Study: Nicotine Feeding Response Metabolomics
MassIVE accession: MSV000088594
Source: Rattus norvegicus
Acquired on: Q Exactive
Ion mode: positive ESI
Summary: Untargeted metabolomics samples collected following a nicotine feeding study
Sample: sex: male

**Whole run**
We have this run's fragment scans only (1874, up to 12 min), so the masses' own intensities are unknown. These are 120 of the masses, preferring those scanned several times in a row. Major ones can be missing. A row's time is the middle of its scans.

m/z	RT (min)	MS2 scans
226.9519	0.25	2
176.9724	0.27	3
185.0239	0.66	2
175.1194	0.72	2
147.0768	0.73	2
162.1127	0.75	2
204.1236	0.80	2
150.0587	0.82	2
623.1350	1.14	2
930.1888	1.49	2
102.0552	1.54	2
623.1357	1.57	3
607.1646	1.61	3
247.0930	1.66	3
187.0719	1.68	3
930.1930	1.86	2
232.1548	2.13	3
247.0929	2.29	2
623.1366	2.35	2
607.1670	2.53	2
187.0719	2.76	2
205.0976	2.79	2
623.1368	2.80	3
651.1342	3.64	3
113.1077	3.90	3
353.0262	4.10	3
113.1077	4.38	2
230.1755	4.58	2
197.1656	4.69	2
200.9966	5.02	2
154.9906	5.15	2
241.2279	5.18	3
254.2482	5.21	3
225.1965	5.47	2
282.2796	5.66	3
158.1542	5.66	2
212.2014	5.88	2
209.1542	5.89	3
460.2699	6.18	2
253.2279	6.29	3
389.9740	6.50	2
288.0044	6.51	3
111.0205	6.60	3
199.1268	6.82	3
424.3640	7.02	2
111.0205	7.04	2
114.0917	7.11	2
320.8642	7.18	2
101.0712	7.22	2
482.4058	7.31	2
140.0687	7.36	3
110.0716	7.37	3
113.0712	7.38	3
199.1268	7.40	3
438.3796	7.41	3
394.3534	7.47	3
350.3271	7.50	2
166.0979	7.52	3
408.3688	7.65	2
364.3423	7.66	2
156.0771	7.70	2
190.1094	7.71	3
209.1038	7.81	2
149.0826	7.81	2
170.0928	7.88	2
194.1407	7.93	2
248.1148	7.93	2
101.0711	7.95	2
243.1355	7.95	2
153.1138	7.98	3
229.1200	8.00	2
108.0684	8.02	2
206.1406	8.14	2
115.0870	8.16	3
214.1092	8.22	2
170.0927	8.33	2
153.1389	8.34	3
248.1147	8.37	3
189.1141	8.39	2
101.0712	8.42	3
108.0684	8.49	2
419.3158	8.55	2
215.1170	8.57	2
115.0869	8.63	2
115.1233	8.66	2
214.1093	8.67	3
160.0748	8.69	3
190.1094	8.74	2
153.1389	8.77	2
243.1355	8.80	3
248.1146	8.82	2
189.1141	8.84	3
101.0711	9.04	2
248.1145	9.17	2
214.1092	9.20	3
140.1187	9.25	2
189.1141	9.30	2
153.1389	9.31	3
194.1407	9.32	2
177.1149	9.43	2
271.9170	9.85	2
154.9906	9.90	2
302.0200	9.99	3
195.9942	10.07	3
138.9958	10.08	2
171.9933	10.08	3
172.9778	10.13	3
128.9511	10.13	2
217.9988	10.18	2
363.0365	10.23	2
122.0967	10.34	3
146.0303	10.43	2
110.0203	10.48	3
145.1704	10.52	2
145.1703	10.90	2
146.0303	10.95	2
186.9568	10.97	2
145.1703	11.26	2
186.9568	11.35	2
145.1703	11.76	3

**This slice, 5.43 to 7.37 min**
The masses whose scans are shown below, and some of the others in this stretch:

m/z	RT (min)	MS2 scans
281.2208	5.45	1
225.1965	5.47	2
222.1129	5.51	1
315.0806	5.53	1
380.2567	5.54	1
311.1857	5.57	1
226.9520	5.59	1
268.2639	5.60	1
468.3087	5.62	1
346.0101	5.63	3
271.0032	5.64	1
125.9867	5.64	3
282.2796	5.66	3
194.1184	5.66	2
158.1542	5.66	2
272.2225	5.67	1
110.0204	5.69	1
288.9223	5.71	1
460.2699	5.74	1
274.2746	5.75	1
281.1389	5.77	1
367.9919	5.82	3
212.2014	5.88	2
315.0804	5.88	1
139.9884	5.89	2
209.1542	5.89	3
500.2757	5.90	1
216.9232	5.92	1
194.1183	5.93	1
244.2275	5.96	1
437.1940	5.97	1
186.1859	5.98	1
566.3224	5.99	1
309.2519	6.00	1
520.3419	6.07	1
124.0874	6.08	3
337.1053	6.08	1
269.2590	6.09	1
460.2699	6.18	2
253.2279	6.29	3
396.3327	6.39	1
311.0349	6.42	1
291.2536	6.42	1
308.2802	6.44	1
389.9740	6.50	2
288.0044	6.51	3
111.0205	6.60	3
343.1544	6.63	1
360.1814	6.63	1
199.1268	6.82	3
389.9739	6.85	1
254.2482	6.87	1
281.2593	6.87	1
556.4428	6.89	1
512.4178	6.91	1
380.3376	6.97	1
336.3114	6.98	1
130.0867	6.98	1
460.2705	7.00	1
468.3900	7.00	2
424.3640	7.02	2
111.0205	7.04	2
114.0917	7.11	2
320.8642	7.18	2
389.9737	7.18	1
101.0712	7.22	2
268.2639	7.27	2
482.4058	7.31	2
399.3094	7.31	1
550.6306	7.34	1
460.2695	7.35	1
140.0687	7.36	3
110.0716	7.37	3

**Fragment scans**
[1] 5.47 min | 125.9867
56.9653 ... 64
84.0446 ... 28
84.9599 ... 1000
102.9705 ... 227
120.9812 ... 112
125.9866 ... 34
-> Likely calcium adduct ion: CaC3H4NO2+. Confidence 0.65.

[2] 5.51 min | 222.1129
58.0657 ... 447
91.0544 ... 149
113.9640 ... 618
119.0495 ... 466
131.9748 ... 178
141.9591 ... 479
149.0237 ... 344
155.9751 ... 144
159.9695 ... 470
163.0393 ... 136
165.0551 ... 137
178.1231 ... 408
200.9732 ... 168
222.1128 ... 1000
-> Neutral losses: CO2 to 178.1231, C3H9N to 163.0393. Assigned product ions: 178.1231 C11H16NO+, 149.0237 C8H5O3+, 119.0495 C8H7O+, 58.0657 C3H8N+. Best ion formula, uncertain: C12H16NO3+.

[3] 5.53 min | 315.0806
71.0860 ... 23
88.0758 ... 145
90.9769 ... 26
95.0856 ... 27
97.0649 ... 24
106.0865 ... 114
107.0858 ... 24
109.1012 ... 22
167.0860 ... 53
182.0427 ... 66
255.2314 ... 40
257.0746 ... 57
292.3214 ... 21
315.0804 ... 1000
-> Fragments: 106.0865 C4H12NO2+, 88.0758 C4H10NO+. Tentatively EDTA, O=C(O)CN(CCN(CC(=O)O)CC(=O)O)CC(=O)O (C10H16N2O8, [M+Na]+). Confidence 0.63.
Ranked candidates for C10H16N2O8 [M+Na]+: EDTA, O=C(O)CN(CCN(CC(=O)O)CC(=O)O)CC(=O)O: 63%; C=C(OO)N(CCN(CC(=O)O)CC(=O)O)C(=C)OO: 4%; something else: 33%

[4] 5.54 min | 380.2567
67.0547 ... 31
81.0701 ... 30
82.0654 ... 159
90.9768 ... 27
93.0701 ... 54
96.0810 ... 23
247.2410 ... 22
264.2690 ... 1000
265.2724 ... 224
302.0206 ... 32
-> The ion is C18H39NO5P+. This scan alone may not settle the call. Much of the strong signal is not assigned to this ion.

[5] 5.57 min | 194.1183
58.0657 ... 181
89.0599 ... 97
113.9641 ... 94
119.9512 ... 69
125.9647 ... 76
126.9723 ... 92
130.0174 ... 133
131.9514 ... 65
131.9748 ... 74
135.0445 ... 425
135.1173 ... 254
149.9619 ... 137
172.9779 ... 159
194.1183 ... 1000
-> Neutral losses: C3H9N to 135.0445. Fragments: 135.1173 C10H15+, 135.0445 C8H7O2+. Best ion formula, uncertain: C11H16NO2+. Confidence 0.62.
Ranked candidates: (3-carboxyphenyl)methyl-trimethylazanium, C[N+](C)(C)Cc1cccc(C(=O)O)c1 as [M]+: 34%; (4-carboxyphenyl)methyl-trimethylazanium, C[N+](C)(C)Cc1ccc(C(=O)O)cc1 as [M]+: 12%; 1,3-Benzodioxolylbutanamine, CCC(N)Cc1ccc2c(c1)OCO2 as [M+H]+: 5%; something else: 49%

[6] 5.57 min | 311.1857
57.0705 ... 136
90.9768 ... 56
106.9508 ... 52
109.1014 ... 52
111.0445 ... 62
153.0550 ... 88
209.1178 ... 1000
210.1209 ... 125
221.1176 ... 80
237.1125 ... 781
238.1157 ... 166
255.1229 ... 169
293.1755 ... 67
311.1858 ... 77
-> Neutral losses: C4H8 to 255.1229. Assigned product ions: 255.1229 C13H19O5+, 237.1125 C13H17O4+, 221.1176 C13H17O3+, 209.1178 C12H17O3+, 153.0550 C8H9O3+, 57.0705 C4H9+. Ion C17H27O5+, likely [M+H]+ of C17H26O5; structure open. Confidence 0.80.

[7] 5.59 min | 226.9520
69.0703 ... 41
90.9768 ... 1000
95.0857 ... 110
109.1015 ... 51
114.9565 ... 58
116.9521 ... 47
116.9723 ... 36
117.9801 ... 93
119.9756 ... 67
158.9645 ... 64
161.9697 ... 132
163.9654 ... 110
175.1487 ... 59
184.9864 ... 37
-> Likely salt cluster ion. Confidence 0.93.

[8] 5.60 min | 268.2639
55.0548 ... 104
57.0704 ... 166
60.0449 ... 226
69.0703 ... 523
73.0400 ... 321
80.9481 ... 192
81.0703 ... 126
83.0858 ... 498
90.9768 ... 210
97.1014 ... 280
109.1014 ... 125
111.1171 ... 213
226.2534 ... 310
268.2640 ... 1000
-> Neutral losses: C2H2O to 226.2534. Best ion formula, uncertain: C17H34NO+. The call may need more than this one scan. Confidence 0.82.

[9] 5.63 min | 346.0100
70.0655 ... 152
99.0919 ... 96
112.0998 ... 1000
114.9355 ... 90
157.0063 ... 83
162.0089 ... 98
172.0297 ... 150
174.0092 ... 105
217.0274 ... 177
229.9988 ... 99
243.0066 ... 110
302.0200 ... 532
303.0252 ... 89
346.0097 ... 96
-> Neutral losses: CO2 to 302.0200. Fragments with one fitting formula: 99.0919 C5H11N2+, 70.0655 C4H8N+.

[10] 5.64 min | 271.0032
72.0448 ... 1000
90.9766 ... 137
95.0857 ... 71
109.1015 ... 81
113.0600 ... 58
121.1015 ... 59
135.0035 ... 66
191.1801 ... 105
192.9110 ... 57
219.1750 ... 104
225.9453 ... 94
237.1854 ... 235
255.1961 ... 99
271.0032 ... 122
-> Ion C10H11N2OS3+, likely [M+H]+ of C10H10N2OS3; structure open. Confidence 0.89. Likely class: Benzothiazoles.
Ranked candidates for C10H10N2OS3 [M+H]+: CN(C)C(=O)SSc1nc2ccccc2s1 (in silico): 20%; something else: 80%

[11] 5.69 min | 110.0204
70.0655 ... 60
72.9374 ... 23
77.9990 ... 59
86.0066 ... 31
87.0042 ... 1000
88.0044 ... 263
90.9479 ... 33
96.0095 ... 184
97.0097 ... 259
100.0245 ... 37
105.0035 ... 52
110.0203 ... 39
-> Likely inorganic or metal-containing ion. Confidence 0.91.

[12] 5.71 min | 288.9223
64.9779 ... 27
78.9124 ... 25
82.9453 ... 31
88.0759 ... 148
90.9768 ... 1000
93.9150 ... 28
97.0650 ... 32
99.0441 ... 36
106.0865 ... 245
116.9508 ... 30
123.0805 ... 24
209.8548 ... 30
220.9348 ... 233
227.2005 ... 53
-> Likely inorganic or metal-containing ion. Confidence 0.80.

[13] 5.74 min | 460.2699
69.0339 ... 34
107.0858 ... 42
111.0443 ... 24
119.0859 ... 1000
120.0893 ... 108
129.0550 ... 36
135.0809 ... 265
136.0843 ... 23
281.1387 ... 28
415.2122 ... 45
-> Fragments with one fitting formula: 135.0809 C9H11O+, 119.0859 C9H11+.

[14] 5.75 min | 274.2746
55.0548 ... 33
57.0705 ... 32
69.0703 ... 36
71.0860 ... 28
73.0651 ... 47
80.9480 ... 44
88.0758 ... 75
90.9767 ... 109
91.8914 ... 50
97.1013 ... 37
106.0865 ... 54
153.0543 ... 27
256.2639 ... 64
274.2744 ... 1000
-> Neutral losses: H2O to 256.2639. Assigned product ions: 256.2639 C16H34NO+, 106.0865 C4H12NO2+, 88.0758 C4H10NO+. The ion is C16H36NO2+. Confidence 0.92.
Ranked candidates: Palmitic acid, CCCCCCCCCCCCCCCC(=O)O as [M+NH4]+: 13%; Lauryldiethanolamine, CCCCCCCCCCCCN(CCO)CCO as [M+H]+: 10%; something else: 77%

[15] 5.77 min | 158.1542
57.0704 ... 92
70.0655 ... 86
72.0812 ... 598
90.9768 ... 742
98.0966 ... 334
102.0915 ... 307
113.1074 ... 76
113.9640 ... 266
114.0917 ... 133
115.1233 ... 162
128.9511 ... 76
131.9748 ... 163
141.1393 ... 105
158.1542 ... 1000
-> Neutral losses: C4H8 to 102.0915. Fragments: 102.0915 C5H12NO+, 98.0966 C6H12N+, 72.0812 C4H10N+. Ion C9H20NO+, likely [M+H]+ of C9H19NO; structure open.

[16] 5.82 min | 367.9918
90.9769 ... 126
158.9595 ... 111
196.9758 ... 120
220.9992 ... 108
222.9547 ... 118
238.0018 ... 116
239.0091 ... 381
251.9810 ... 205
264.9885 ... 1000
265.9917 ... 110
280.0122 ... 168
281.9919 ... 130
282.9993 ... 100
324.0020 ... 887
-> Likely metal adduct ion. Confidence 0.78.

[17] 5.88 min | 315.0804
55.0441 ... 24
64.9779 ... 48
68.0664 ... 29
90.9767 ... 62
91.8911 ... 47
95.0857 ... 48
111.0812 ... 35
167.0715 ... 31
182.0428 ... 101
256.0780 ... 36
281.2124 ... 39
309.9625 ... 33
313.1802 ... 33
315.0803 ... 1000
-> Assigned product ions: 182.0428 C6H9NNaO4+, 95.0857 C7H11+. Tentatively EDTA, O=C(O)CN(CCN(CC(=O)O)CC(=O)O)CC(=O)O or a related isomer (C10H16N2O8, [M+Na]+).

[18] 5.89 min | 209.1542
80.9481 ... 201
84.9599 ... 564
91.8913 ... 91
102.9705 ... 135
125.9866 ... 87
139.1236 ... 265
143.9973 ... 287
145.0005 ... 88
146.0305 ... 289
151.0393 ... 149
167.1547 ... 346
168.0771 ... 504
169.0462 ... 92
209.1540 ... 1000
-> Best ion formula, uncertain: C13H21O2+. The call may need more than this one scan. Much of the strong signal is not assigned to this ion.

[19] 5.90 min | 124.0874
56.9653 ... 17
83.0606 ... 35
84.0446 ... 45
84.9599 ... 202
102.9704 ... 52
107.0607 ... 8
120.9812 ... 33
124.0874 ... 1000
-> Best ion formula, uncertain: C6H10N3+. Possibly formed in the source.

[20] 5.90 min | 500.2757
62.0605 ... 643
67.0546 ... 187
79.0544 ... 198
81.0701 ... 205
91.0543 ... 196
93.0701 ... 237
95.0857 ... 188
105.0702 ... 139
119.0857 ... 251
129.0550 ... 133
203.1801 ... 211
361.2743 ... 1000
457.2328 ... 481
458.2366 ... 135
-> Ion C23H44NNaO7P+, likely [M+Na]+ of C23H44NO7P; structure open. Confidence 0.96.

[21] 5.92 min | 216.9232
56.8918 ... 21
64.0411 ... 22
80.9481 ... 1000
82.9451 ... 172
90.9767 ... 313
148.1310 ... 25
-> Likely salt cluster ion: C2O2ClF3Na3+. Confidence 0.97.

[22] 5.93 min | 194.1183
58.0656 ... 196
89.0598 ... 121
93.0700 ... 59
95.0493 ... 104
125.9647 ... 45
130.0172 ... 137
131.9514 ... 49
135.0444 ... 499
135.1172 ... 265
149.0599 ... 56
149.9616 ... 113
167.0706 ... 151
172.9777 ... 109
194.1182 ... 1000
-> Neutral losses: C2H7N to 149.0599, C3H9N to 135.0444. Assigned ions: 135.1172 C10H15+, 135.0444 C8H7O2+, 95.0493 C6H7O+, 58.0656 C3H8N+. Best ion formula, uncertain: C11H16NO2+. Confidence 0.80.

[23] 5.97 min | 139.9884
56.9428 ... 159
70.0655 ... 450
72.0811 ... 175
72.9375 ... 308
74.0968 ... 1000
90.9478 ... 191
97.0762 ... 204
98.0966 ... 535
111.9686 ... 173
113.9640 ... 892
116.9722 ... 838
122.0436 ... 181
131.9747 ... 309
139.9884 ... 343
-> Likely inorganic or metal-containing ion. This scan alone may not settle the call. Confidence 0.78.

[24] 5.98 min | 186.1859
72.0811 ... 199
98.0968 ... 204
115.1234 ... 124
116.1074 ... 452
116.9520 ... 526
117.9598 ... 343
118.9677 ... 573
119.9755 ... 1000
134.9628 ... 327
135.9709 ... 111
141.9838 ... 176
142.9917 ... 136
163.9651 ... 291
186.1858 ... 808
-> Assigned ions: 116.1074 C6H14NO+, 98.0968 C6H12N+, 72.0811 C4H10N+. Ion C11H24NO+, likely [M+H]+ of C11H23NO; structure open. Much of the strong signal is not assigned to this ion.

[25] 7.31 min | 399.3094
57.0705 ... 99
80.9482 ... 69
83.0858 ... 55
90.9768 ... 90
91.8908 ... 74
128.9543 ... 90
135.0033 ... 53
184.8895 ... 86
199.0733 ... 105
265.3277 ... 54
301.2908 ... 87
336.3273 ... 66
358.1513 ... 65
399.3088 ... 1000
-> The ion is C21H44NaO5+. This ion alone may not settle the call.

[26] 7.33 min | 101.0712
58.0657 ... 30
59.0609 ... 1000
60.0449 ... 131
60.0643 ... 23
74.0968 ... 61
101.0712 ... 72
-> Neutral losses: C2H2O to 59.0609. Ion C4H9N2O+, likely [M+H]+ of C4H8N2O; structure open. Confidence 0.82.
Ranked candidates for C4H8N2O [M+H]+: N-(1-aminoethylidene)acetamide, CC(=O)N=C(C)N: 20%; N-(methyliminomethyl)acetamide, CN=CNC(C)=O: 5%; something else: 75%

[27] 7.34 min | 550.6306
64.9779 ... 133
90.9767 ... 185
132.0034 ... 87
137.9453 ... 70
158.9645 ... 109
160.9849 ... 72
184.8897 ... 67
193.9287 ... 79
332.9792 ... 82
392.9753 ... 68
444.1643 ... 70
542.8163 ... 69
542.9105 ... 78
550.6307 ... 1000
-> Likely inorganic or metal-containing ion. Confidence 0.65.

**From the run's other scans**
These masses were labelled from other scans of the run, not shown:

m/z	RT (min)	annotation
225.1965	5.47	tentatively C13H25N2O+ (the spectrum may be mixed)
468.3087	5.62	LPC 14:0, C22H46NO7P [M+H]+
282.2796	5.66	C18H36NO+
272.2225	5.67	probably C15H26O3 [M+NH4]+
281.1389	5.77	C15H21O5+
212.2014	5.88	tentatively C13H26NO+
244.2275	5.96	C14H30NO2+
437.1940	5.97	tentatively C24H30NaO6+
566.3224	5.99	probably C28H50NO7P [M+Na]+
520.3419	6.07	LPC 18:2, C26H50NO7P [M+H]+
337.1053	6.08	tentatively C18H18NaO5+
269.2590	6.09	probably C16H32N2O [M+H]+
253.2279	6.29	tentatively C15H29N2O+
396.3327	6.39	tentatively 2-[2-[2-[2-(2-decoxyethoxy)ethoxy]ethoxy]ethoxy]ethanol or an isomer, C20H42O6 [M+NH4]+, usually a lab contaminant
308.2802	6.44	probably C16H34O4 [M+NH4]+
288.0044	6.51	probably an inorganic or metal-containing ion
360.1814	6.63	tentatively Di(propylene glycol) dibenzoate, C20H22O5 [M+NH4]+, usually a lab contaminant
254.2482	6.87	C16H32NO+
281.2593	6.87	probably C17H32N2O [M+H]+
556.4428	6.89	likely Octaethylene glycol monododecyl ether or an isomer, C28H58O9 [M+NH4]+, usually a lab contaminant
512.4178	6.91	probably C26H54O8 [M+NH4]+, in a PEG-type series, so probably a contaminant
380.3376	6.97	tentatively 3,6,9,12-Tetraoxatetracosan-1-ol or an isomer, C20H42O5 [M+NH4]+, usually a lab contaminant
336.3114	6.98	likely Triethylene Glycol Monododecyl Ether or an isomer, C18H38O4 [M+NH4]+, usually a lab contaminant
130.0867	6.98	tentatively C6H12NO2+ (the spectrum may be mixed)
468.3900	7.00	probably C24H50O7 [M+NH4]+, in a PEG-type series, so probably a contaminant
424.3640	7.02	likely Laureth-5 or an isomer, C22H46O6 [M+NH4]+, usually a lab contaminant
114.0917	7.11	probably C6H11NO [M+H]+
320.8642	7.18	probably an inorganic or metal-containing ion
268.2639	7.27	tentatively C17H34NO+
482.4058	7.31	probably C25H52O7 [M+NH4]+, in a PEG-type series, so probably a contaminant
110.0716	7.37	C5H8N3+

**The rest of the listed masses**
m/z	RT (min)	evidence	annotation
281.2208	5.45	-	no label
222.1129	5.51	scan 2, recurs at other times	tentatively C12H16NO3+ (perhaps background, or a peak's tail)
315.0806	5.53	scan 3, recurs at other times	tentatively EDTA, C10H16N2O8 [M+Na]+, usually a lab contaminant (perhaps background, or a peak's tail)
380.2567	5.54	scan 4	probably C18H39NO5P+ (the spectrum may be mixed)
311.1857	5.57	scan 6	probably C17H26O5 [M+H]+
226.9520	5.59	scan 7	probably a salt cluster ion
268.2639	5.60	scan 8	tentatively C17H34NO+
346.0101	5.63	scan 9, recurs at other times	no label (perhaps background, or a peak's tail)
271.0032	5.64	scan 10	probably C10H10N2OS3 [M+H]+
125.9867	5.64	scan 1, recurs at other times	probably a calcium adduct ion (perhaps background, or a peak's tail)
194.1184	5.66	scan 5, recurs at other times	tentatively C11H16NO2+ (perhaps background, or a peak's tail)
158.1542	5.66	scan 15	probably C9H19NO [M+H]+
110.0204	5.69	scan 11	probably an inorganic or metal-containing ion
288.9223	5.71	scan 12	probably an inorganic or metal-containing ion
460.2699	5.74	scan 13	no label
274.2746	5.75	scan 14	C16H36NO2+
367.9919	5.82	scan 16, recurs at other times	probably a metal adduct ion (perhaps background, or a peak's tail)
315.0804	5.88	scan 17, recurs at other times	tentatively EDTA or an isomer, C10H16N2O8 [M+Na]+, usually a lab contaminant (perhaps background, or a peak's tail)
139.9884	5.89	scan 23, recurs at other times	probably an inorganic or metal-containing ion (perhaps background, or a peak's tail)
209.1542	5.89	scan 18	tentatively C13H21O2+ (the spectrum may be mixed)
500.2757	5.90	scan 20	probably C23H44NO7P [M+Na]+
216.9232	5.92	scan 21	probably a salt cluster ion
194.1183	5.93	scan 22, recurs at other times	tentatively C11H16NO2+ (perhaps background, or a peak's tail)
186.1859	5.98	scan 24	probably C11H23NO [M+H]+ (the spectrum may be mixed)
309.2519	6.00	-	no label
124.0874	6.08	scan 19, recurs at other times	tentatively C6H10N3+ (perhaps background, or a peak's tail)
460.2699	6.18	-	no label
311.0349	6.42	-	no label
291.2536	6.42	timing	probably [M+H]+ of the molecule that gives 308.2802 (C16H34O4)
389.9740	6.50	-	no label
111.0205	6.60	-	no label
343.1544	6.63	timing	probably [M+H]+ of the molecule that gives 360.1814 (tentatively Di(propylene glycol) dibenzoate), usually a lab contaminant
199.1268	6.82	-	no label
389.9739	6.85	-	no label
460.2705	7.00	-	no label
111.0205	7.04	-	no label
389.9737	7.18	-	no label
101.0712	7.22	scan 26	probably C4H8N2O [M+H]+
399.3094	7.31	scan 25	probably C21H44NaO5+
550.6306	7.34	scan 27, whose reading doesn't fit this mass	no label
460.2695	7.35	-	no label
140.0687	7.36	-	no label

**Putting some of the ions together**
- At 6.44 min, 2 masses probably come from one molecule, C16H34O4: 308.2802 [M+NH4]+ and 291.2536 [M+H]+.
- At 6.63 min, 2 masses probably come from one molecule, tentatively Di(propylene glycol) dibenzoate (C20H22O5), usually a lab contaminant: 360.1814 [M+NH4]+ and 343.1544 [M+H]+.